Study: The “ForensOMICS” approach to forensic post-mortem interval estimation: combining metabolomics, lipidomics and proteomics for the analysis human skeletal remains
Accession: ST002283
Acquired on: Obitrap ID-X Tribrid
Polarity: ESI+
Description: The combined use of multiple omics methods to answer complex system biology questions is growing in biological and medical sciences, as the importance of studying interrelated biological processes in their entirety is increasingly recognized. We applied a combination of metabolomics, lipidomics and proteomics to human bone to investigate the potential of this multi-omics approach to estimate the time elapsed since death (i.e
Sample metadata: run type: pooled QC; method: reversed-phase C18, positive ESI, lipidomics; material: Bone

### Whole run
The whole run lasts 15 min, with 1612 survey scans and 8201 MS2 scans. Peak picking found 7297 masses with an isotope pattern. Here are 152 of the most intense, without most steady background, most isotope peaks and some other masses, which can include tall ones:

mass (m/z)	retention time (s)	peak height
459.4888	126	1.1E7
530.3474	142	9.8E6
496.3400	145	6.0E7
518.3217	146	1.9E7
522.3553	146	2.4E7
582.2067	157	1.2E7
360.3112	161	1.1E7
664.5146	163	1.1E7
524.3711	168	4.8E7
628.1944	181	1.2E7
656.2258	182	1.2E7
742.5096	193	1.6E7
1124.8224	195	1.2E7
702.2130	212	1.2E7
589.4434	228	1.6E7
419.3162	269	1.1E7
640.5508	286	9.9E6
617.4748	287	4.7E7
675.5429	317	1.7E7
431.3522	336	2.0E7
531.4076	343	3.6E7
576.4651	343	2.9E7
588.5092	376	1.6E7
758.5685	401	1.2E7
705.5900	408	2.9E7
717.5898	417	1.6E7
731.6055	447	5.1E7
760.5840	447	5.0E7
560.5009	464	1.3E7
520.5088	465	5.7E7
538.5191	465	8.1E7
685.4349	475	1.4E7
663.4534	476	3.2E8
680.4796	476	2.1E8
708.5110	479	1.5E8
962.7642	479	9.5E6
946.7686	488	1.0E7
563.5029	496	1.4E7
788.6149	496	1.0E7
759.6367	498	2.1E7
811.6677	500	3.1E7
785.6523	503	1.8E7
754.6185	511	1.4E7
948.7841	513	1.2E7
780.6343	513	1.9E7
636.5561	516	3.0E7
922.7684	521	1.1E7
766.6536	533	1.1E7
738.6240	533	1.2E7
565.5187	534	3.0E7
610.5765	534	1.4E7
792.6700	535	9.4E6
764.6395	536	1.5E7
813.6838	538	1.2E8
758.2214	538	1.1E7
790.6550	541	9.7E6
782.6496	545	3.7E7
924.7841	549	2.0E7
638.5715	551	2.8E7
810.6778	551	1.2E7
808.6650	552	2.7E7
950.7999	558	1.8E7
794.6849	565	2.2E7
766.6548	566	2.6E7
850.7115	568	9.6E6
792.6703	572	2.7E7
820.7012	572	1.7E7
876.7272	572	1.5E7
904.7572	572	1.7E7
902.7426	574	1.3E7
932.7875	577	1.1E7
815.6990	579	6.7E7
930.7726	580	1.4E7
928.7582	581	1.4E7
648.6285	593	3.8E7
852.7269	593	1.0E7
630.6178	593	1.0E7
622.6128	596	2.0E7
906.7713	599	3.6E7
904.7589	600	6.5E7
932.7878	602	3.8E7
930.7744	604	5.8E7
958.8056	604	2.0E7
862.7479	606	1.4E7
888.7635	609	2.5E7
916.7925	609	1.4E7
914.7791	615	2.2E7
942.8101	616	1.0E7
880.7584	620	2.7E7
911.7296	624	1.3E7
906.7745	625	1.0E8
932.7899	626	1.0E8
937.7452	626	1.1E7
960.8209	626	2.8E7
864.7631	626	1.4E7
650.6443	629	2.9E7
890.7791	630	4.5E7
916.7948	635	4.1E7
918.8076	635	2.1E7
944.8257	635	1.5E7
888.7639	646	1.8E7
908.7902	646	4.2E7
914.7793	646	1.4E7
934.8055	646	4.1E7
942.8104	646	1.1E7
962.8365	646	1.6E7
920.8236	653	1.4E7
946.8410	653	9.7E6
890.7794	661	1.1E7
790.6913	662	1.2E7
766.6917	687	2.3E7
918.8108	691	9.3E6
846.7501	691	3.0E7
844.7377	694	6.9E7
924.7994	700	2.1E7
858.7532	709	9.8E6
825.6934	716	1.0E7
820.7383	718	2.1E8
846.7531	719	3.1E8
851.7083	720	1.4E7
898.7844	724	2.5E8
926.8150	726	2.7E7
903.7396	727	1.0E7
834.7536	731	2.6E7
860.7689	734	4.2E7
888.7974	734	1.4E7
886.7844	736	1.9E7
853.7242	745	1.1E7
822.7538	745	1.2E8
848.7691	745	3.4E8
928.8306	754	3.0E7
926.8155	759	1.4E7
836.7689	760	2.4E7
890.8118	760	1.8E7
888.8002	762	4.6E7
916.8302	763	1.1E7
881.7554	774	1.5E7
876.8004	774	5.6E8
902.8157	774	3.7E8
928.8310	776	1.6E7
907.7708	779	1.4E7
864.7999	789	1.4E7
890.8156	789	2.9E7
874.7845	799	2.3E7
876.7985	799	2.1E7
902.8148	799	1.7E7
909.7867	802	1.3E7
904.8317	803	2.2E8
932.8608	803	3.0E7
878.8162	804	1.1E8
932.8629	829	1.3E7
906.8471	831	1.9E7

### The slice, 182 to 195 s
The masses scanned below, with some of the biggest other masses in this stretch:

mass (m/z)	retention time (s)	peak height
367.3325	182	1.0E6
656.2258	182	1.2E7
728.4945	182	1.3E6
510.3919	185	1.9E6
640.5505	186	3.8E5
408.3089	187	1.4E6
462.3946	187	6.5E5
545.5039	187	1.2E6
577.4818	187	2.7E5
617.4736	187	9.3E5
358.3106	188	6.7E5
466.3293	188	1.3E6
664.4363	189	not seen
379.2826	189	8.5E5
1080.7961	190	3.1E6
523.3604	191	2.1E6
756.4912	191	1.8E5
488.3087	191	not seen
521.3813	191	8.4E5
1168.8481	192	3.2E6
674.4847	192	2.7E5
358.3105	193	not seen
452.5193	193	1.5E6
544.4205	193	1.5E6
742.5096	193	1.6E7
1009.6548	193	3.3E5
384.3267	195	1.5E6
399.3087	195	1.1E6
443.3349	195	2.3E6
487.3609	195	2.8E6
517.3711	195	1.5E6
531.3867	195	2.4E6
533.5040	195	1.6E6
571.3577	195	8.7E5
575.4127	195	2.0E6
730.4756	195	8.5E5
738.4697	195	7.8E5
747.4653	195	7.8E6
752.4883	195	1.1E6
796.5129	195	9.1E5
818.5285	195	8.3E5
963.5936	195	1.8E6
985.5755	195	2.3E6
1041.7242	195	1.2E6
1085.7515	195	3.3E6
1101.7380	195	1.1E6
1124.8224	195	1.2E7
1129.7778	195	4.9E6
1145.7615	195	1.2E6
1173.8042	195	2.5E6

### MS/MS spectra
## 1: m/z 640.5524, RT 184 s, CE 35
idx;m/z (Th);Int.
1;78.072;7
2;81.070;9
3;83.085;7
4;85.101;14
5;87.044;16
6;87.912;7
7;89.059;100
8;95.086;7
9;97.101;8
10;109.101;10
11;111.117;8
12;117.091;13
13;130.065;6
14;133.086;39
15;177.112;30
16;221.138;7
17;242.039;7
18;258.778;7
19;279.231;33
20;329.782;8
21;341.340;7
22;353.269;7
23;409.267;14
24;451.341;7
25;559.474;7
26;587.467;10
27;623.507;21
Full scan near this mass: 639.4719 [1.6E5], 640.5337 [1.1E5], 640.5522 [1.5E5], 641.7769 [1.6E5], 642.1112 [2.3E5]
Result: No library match. Formula: undetermined. Low-mass fragments fit 130.065 C9H8N+, 117.091 C6H13O2+, 111.117 C8H15+, 109.101 C8H13+, 97.101 C7H13+, 95.086 C7H11+, 89.059 C4H9O2+, 87.044 C4H7O2+, 85.101 C6H13+, 83.085 C6H11+, 81.070 C6H9+. Often a marker: 89.059 (polyethylene glycol unit); isomers are possible. The spectrum may be mixed.

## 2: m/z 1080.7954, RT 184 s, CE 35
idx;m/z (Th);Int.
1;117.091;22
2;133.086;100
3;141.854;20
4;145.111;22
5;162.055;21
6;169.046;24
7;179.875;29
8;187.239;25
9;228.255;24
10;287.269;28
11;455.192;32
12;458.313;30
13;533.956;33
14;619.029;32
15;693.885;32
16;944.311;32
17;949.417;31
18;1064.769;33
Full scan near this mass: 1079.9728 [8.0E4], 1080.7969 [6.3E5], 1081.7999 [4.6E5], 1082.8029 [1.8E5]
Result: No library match. Formula: undetermined. Low-mass fragments fit 117.091 C6H13O2+.

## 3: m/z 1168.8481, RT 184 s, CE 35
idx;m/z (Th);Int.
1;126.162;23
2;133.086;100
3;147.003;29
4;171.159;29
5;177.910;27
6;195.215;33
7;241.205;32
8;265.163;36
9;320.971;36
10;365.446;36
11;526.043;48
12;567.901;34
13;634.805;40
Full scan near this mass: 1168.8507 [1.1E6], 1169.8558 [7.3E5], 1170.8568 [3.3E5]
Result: Best ion formula, uncertain: C58H122NO21+. This scan alone may not settle the call. Much of the strong signal is not assigned to this ion.

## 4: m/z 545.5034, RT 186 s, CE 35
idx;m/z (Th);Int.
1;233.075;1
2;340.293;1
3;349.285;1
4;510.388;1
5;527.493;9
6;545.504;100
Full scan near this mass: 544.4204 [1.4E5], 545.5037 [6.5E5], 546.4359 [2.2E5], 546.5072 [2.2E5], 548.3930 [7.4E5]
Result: Ion C35H65N2O2+; neutral C35H64N2O2, RDBE 5; structure open.
Assigned peaks: 349.285: C21H37N2O2+ (C14H28 lost); 527.493: C35H63N2O+ (H2O lost); 545.504: C35H65N2O2+ (precursor)

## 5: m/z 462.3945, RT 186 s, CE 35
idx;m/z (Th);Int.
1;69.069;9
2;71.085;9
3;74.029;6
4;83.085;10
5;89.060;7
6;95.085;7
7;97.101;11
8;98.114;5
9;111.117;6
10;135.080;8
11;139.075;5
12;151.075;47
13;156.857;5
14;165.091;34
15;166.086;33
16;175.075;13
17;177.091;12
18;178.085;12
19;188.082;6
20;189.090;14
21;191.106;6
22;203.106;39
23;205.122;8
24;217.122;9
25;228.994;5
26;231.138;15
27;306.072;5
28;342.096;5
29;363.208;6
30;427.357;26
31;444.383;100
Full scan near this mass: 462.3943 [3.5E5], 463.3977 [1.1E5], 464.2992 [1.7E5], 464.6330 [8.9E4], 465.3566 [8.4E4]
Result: Best ion formula, uncertain: C29H52NO3+.
Assigned peaks: 69.069: C5H9+; 71.085: C5H11+; 83.085: C6H11+; 95.085: C7H11+; 97.101: C7H13+; 111.117: C8H15+; 135.080: C9H11O+; 139.075: C8H11O2+; 151.075: C9H11O2+; 165.091: C10H13O2+; 166.086: C9H12NO2+; 175.075: C11H11O2+; 177.091: C11H13O2+; 178.085: C10H12NO2+; 189.090: C12H13O2+; 191.106: C12H15O2+; 203.106: C13H15O2+; 205.122: C13H17O2+; 217.122: C14H17O2+; 231.138: C15H19O2+; 427.357: C29H47O2+ (H2O + NH3 lost); 444.383: C29H50NO2+ (H2O lost)

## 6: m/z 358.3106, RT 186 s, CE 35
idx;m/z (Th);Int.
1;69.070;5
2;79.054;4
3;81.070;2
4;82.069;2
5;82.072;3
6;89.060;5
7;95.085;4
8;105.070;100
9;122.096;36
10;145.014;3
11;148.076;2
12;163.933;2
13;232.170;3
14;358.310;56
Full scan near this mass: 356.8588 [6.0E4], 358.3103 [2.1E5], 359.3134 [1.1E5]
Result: Likely formula C24H39NO ([M+H]+, ion C24H40NO+).
Assigned peaks: 69.070: C5H9+; 105.070: C8H9+; 122.096: C8H12N+; 358.310: C24H40NO+ (precursor)

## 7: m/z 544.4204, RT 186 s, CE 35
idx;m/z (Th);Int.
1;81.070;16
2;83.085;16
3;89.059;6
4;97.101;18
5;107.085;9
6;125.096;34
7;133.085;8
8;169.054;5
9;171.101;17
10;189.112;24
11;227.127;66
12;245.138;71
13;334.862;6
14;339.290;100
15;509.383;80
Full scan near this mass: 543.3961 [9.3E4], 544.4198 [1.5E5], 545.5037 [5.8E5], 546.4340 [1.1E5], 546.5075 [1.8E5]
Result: Composition C30H58NO7+; not identified further. Class: Glycerolipids.
Assigned peaks: 81.070: C6H9+; 83.085: C6H11+; 97.101: C7H13+; 107.085: C8H11+; 125.096: C8H13O+; 171.101: C9H15O3+; 189.112: C9H17O4+; 227.127: C12H19O4+; 245.138: C12H21O5+; 339.290: C21H39O3+; 509.383: C30H53O6+ (H2O + NH3 lost)

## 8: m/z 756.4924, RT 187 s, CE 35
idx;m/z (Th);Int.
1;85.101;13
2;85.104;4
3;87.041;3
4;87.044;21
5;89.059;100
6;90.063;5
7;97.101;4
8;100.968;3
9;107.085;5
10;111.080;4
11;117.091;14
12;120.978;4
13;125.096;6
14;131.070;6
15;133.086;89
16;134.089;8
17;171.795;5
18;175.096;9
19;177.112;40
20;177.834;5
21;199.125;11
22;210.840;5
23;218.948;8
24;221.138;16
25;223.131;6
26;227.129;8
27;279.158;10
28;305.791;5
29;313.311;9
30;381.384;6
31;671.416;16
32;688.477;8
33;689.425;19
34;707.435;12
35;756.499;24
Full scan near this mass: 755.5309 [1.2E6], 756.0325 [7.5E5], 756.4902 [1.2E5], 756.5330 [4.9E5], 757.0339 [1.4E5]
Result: Likely formula C40H66O12 ([M+NH4]+, ion C40H70NO12+). This scan alone may not settle the call. The spectrum may be mixed.
Assigned peaks: 85.101: C6H13+; 87.044: C4H7O2+; 89.059: C4H9O2+; 97.101: C7H13+; 107.085: C8H11+; 117.091: C6H13O2+; 125.096: C8H13O+; 131.070: C6H11O3+; 175.096: C8H15O4+; 221.138: C10H21O5+; 279.158: C16H23O4+; 313.311: C20H41O2+; 671.416: C39H59O9+; 689.425: C39H61O10+; 707.435: C39H63O11+

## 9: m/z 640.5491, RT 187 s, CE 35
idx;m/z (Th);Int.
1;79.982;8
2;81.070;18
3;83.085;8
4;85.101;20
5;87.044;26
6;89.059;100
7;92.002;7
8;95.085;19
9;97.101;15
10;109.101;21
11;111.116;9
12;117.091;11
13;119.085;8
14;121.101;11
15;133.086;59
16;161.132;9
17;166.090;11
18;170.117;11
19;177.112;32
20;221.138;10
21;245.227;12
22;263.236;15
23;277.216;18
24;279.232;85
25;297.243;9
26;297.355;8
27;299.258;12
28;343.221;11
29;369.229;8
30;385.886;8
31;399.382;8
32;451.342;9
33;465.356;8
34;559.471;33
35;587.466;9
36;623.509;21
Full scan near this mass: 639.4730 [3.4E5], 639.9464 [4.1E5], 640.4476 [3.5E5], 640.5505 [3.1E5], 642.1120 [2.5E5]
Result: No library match. Formula: undetermined. Low-mass fragments fit 170.117 C9H16NO2+, 161.132 C12H17+, 121.101 C9H13+, 119.085 C9H11+, 117.091 C6H13O2+, 111.116 C8H15+, 109.101 C8H13+, 97.101 C7H13+, 95.085 C7H11+, 89.059 C4H9O2+, 87.044 C4H7O2+, 85.101 C6H13+, 83.085 C6H11+, 81.070 C6H9+. Often a marker: 89.059 (polyethylene glycol unit); isomers are possible. The spectrum may be mixed.

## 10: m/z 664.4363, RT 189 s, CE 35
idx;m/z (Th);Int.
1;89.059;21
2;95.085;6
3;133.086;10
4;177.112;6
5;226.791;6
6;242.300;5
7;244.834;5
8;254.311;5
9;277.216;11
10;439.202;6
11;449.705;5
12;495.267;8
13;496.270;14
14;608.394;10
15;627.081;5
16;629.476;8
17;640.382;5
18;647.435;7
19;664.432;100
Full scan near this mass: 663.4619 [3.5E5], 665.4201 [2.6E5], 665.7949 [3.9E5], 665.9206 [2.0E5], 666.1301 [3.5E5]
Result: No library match. Formula: undetermined. Low-mass fragments fit 95.085 C7H11+, 89.059 C4H9O2+. Often a marker: 89.059 (polyethylene glycol unit); isomers are possible.

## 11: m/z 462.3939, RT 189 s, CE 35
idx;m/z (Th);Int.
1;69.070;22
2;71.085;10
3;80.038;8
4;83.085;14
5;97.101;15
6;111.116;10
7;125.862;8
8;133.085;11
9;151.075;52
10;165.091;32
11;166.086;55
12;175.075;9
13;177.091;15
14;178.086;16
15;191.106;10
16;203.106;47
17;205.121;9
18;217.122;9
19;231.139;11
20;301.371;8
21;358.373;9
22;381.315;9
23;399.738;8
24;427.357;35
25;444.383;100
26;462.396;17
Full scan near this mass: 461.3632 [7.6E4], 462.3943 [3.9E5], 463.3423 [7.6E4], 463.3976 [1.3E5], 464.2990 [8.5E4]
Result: Best ion formula, uncertain: C29H52NO3+.
Assigned peaks: 69.070: C5H9+; 71.085: C5H11+; 83.085: C6H11+; 97.101: C7H13+; 111.116: C8H15+; 151.075: C9H11O2+; 165.091: C10H13O2+; 166.086: C9H12NO2+; 175.075: C11H11O2+; 177.091: C11H13O2+; 178.086: C10H12NO2+; 191.106: C12H15O2+; 203.106: C13H15O2+; 205.121: C13H17O2+; 217.122: C14H17O2+; 381.315: C27H41O+; 427.357: C29H47O2+ (H2O + NH3 lost); 444.383: C29H50NO2+ (H2O lost); 462.396: C29H52NO3+ (precursor)

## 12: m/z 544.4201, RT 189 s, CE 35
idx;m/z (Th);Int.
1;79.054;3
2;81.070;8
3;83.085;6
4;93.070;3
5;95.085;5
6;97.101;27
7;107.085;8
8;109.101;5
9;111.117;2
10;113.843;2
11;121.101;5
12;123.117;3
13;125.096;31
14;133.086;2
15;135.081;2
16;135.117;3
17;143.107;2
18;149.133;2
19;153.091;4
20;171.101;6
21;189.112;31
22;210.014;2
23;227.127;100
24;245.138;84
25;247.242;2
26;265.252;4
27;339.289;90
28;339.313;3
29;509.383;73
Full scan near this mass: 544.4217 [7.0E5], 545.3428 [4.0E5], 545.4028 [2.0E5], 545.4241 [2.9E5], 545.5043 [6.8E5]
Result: Composition C30H58NO7+; not identified further.
Assigned peaks: 81.070: C6H9+; 83.085: C6H11+; 95.085: C7H11+; 97.101: C7H13+; 107.085: C8H11+; 109.101: C8H13+; 121.101: C9H13+; 125.096: C8H13O+; 153.091: C9H13O2+; 171.101: C9H15O3+; 189.112: C9H17O4+; 227.127: C12H19O4+; 245.138: C12H21O5+; 265.252: C18H33O+; 339.289: C21H39O3+; 509.383: C30H53O6+ (H2O + NH3 lost)

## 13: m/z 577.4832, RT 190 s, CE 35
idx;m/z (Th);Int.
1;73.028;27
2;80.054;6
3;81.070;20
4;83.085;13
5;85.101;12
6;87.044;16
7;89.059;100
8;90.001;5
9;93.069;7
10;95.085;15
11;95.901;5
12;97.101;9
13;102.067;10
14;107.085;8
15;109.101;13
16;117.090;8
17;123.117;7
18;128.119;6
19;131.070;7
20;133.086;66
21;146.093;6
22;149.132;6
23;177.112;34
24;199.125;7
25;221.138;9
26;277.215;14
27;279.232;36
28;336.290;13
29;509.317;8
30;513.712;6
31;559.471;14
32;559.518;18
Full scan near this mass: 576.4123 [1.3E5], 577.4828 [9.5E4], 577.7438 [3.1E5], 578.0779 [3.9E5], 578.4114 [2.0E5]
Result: Best ion formula, uncertain: C36H65O5+. This spectrum alone may not be enough to confirm it. The spectrum may be mixed.
Assigned peaks: 73.028: C3H5O2+; 81.070: C6H9+; 83.085: C6H11+; 85.101: C6H13+; 87.044: C4H7O2+; 93.069: C7H9+; 95.085: C7H11+; 97.101: C7H13+; 107.085: C8H11+; 109.101: C8H13+; 117.090: C6H13O2+; 123.117: C9H15+; 131.070: C6H11O3+; 149.132: C11H17+; 277.215: C18H29O2+; 279.232: C18H31O2+; 559.471: C36H63O4+ (H2O lost)

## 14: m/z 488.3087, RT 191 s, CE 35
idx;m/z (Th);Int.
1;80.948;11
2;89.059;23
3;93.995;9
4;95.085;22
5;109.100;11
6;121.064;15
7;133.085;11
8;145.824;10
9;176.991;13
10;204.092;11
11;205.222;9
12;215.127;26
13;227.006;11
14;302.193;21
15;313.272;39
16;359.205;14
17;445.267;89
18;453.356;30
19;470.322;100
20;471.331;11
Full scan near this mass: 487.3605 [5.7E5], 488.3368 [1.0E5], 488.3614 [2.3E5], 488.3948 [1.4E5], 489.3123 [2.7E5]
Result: Best ion formula, uncertain: C23H48NNaO6P+. This scan alone may not settle the call.
Assigned peaks: 95.085: C7H11+; 109.100: C8H13+; 121.064: C8H9O+; 176.991: C3H7NaO5P+; 313.272: C19H37O3+ (C4H11NNaO3P lost); 445.267: C21H43NaO6P+ (C2H5N lost)

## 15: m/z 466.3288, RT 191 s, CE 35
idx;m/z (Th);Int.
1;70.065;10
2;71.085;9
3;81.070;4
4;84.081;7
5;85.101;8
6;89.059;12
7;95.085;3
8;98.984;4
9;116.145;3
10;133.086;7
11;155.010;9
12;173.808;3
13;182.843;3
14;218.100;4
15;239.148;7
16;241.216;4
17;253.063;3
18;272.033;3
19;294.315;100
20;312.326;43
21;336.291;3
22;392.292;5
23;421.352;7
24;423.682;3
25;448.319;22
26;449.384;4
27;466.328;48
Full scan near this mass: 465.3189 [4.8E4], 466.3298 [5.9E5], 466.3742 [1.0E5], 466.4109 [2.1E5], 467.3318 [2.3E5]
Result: Likely formula C23H48NO6P ([M+H]+, ion C23H49NO6P+). Class: Glycerophospholipids.
Assigned peaks: 70.065: C4H8N+; 71.085: C5H11+; 81.070: C6H9+; 84.081: C5H10N+; 85.101: C6H13+; 155.010: C3H8O5P+; 294.315: C20H40N+ (C3H9O6P lost); 312.326: C20H42NO+ (C3H7O5P lost); 392.292: C20H43NO4P+ (C3H6O2 lost); 448.319: C23H47NO5P+ (H2O lost); 466.328: C23H49NO6P+ (precursor)

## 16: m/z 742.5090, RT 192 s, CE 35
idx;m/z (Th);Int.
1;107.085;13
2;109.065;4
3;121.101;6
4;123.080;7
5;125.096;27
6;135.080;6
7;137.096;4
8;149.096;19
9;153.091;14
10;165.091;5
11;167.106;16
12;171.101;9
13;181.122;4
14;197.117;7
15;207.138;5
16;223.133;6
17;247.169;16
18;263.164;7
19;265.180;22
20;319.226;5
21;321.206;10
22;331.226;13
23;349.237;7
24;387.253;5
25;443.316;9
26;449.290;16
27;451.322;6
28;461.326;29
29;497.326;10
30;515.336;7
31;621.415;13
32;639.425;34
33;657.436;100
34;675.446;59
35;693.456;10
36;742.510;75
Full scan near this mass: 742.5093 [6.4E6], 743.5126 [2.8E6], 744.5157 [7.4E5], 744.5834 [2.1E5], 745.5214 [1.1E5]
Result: Tentatively Nigericin, COC1CC(CC2CCC(C)C(C(C)C(=O)O)O2)OC2(OC(C)(C3CCC(C)(C4OC(C5OC(O)(CO)C(C)CC5C)CC4C)O3)CC2C)C1C (C40H68O11, [M+NH4]+).
Candidates for C40H68O11 [M+NH4]+, with the chance of each: Nigericin, COC1CC(CC2CCC(C)C(C(C)C(=O)O)O2)OC2(OC(C)(C3CCC(C)(C4OC(C5OC(O)(CO)C(C)CC5C)CC4C)O3)CC2C)C1C (0.52); Abierixin, COC1CC(CC(O)CCC(C)C=C(C)C(=O)O)OC2(OC(C)(C3CCC(C)(C4OC(C5OC(O)(CO)C(C)CC5C)CC4C)O3)CC2C)C1C (0.14); not listed (0.34)
Assigned peaks: 107.085: C8H11+; 121.101: C9H13+; 123.080: C8H11O+; 125.096: C8H13O+; 135.080: C9H11O+; 149.096: C10H13O+; 153.091: C9H13O2+; 165.091: C10H13O2+; 167.106: C10H15O2+; 171.101: C9H15O3+; 181.122: C11H17O2+; 197.117: C11H17O3+; 207.138: C13H19O2+; 223.133: C13H19O3+; 247.169: C16H23O2+; 263.164: C16H23O3+; 265.180: C16H25O3+; 319.226: C20H31O3+; 321.206: C19H29O4+; 331.226: C21H31O3+; 349.237: C21H33O4+; 387.253: C24H35O4+; 449.290: C26H41O6+; 461.326: C28H45O5+; 639.425: C39H59O7+; 657.436: C39H61O8+; 675.446: C39H63O9+; 693.456: C39H65O10+; 742.510: C40H72NO11+ (precursor)

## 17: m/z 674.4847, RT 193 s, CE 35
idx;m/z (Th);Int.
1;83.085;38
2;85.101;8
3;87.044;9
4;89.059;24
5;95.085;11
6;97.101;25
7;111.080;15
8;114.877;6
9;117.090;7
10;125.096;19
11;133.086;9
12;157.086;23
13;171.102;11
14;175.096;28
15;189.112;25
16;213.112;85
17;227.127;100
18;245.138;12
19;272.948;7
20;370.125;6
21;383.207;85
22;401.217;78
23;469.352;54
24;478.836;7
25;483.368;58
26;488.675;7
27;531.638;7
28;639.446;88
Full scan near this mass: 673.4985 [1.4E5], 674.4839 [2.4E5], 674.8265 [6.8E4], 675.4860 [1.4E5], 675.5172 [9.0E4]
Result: Best ion formula, uncertain: C36H68NO10+.
Assigned peaks: 83.085: C6H11+; 85.101: C6H13+; 87.044: C4H7O2+; 95.085: C7H11+; 97.101: C7H13+; 111.080: C7H11O+; 117.090: C6H13O2+; 125.096: C8H13O+; 157.086: C8H13O3+; 171.102: C9H15O3+; 175.096: C8H15O4+; 189.112: C9H17O4+; 213.112: C11H17O4+; 227.127: C12H19O4+; 245.138: C12H21O5+; 401.217: C20H33O8+; 469.352: C27H49O6+; 483.368: C28H51O6+ (C8H17NO4 lost); 639.446: C36H63O9+ (H2O + NH3 lost)

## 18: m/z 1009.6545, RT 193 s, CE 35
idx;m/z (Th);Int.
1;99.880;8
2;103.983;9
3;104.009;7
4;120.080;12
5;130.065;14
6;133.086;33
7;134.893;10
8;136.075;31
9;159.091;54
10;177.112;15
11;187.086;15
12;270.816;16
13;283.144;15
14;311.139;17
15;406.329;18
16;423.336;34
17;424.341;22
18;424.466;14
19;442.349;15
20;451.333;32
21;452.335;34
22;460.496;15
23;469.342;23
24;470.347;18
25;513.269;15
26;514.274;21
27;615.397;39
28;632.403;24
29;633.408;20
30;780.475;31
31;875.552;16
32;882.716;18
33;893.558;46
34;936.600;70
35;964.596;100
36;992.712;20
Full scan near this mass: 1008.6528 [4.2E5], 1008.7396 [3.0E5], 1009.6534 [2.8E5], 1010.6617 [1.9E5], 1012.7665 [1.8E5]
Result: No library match. Formula: undetermined. Precursor loses C2H7N to 964.596. Low-mass fragments fit 159.091 C10H11N2+, 136.075 C8H10NO+, 130.065 C9H8N+, 120.080 C8H10N+. Often a marker: 159.091 (tryptophan immonium), 136.075 (tyrosine immonium); isomers are possible.

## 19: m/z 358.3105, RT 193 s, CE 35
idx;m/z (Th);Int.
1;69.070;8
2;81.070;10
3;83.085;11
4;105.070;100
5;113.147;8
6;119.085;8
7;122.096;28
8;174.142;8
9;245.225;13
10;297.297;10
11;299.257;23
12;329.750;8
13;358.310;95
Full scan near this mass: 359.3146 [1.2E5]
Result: Likely formula C24H39NO ([M+H]+, ion C24H40NO+).
Assigned peaks: 69.070: C5H9+; 81.070: C6H9+; 83.085: C6H11+; 105.070: C8H9+; 119.085: C9H11+; 122.096: C8H12N+; 245.225: C18H29+ (C6H11NO lost); 358.310: C24H40NO+ (precursor)

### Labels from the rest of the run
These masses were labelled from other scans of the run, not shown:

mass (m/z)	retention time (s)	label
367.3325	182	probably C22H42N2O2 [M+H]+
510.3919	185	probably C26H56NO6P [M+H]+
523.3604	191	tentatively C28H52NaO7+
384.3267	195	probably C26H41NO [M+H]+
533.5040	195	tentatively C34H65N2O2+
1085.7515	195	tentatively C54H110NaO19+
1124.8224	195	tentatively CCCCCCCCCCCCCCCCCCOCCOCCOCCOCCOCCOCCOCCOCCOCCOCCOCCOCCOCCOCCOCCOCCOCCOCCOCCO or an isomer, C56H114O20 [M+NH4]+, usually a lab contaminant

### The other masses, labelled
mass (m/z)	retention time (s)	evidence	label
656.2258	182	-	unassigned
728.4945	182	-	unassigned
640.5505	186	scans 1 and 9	unassigned
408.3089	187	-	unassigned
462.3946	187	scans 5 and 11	tentatively C29H52NO3+
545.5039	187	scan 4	C35H65N2O2+
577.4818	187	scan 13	tentatively C36H65O5+ (the spectrum may be mixed)
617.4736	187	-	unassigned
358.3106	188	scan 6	probably C24H39NO [M+H]+
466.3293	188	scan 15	probably C23H48NO6P [M+H]+
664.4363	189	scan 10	unassigned
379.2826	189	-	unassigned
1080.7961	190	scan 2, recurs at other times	unassigned (perhaps background, or a peak's tail)
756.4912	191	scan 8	probably C40H66O12 [M+NH4]+ (the spectrum may be mixed)
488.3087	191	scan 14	tentatively C23H48NNaO6P+ (not in the survey scan, so doubtful)
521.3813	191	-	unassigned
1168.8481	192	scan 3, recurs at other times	tentatively C58H122NO21+ (the spectrum may be mixed) (perhaps background, or a peak's tail)
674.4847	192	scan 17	tentatively C36H68NO10+
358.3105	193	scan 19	probably C24H39NO [M+H]+ (not in the survey scan, so doubtful)
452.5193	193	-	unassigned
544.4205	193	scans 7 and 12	C30H58NO7+
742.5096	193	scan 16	tentatively Nigericin, C40H68O11 [M+NH4]+
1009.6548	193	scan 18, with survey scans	probably an isotope peak of 1008.6521
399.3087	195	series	probably an ethoxylated polymer, in a series with steps of C2H4O
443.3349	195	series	probably an ethoxylated polymer, in a series with steps of C2H4O
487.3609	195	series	probably an ethoxylated polymer, in a series with steps of C2H4O
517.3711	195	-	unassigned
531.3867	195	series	probably an ethoxylated polymer, in a series with steps of C2H4O
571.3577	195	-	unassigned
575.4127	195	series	probably an ethoxylated polymer, in a series with steps of C2H4O
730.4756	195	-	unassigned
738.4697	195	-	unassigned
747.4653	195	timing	probably [M+Na]+ of the molecule that gives 742.5096 (tentatively Nigericin)
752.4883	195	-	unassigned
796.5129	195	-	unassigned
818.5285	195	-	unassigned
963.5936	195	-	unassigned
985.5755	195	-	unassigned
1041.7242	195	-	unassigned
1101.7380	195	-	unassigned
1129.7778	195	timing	probably [M+Na]+ of the molecule that gives 1124.8224 (C56H114O20), usually a lab contaminant
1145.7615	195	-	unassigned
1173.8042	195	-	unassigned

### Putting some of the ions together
- At 193 s, 2 masses probably come from one molecule, tentatively Nigericin (C40H68O11): 742.5096 [M+NH4]+ and 747.4653 [M+Na]+.
- At 195 s, 2 masses probably come from one molecule, tentatively CCCCCCCCCCCCCCCCCCOCCOCCOCCOCCOCCOCCOCCOCCOCCOCCOCCOCCOCCOCCOCCOCCOCCOCCOCCO or an isomer (C56H114O20), usually a lab contaminant: 1124.8224 [M+NH4]+ and 1129.7778 [M+Na]+.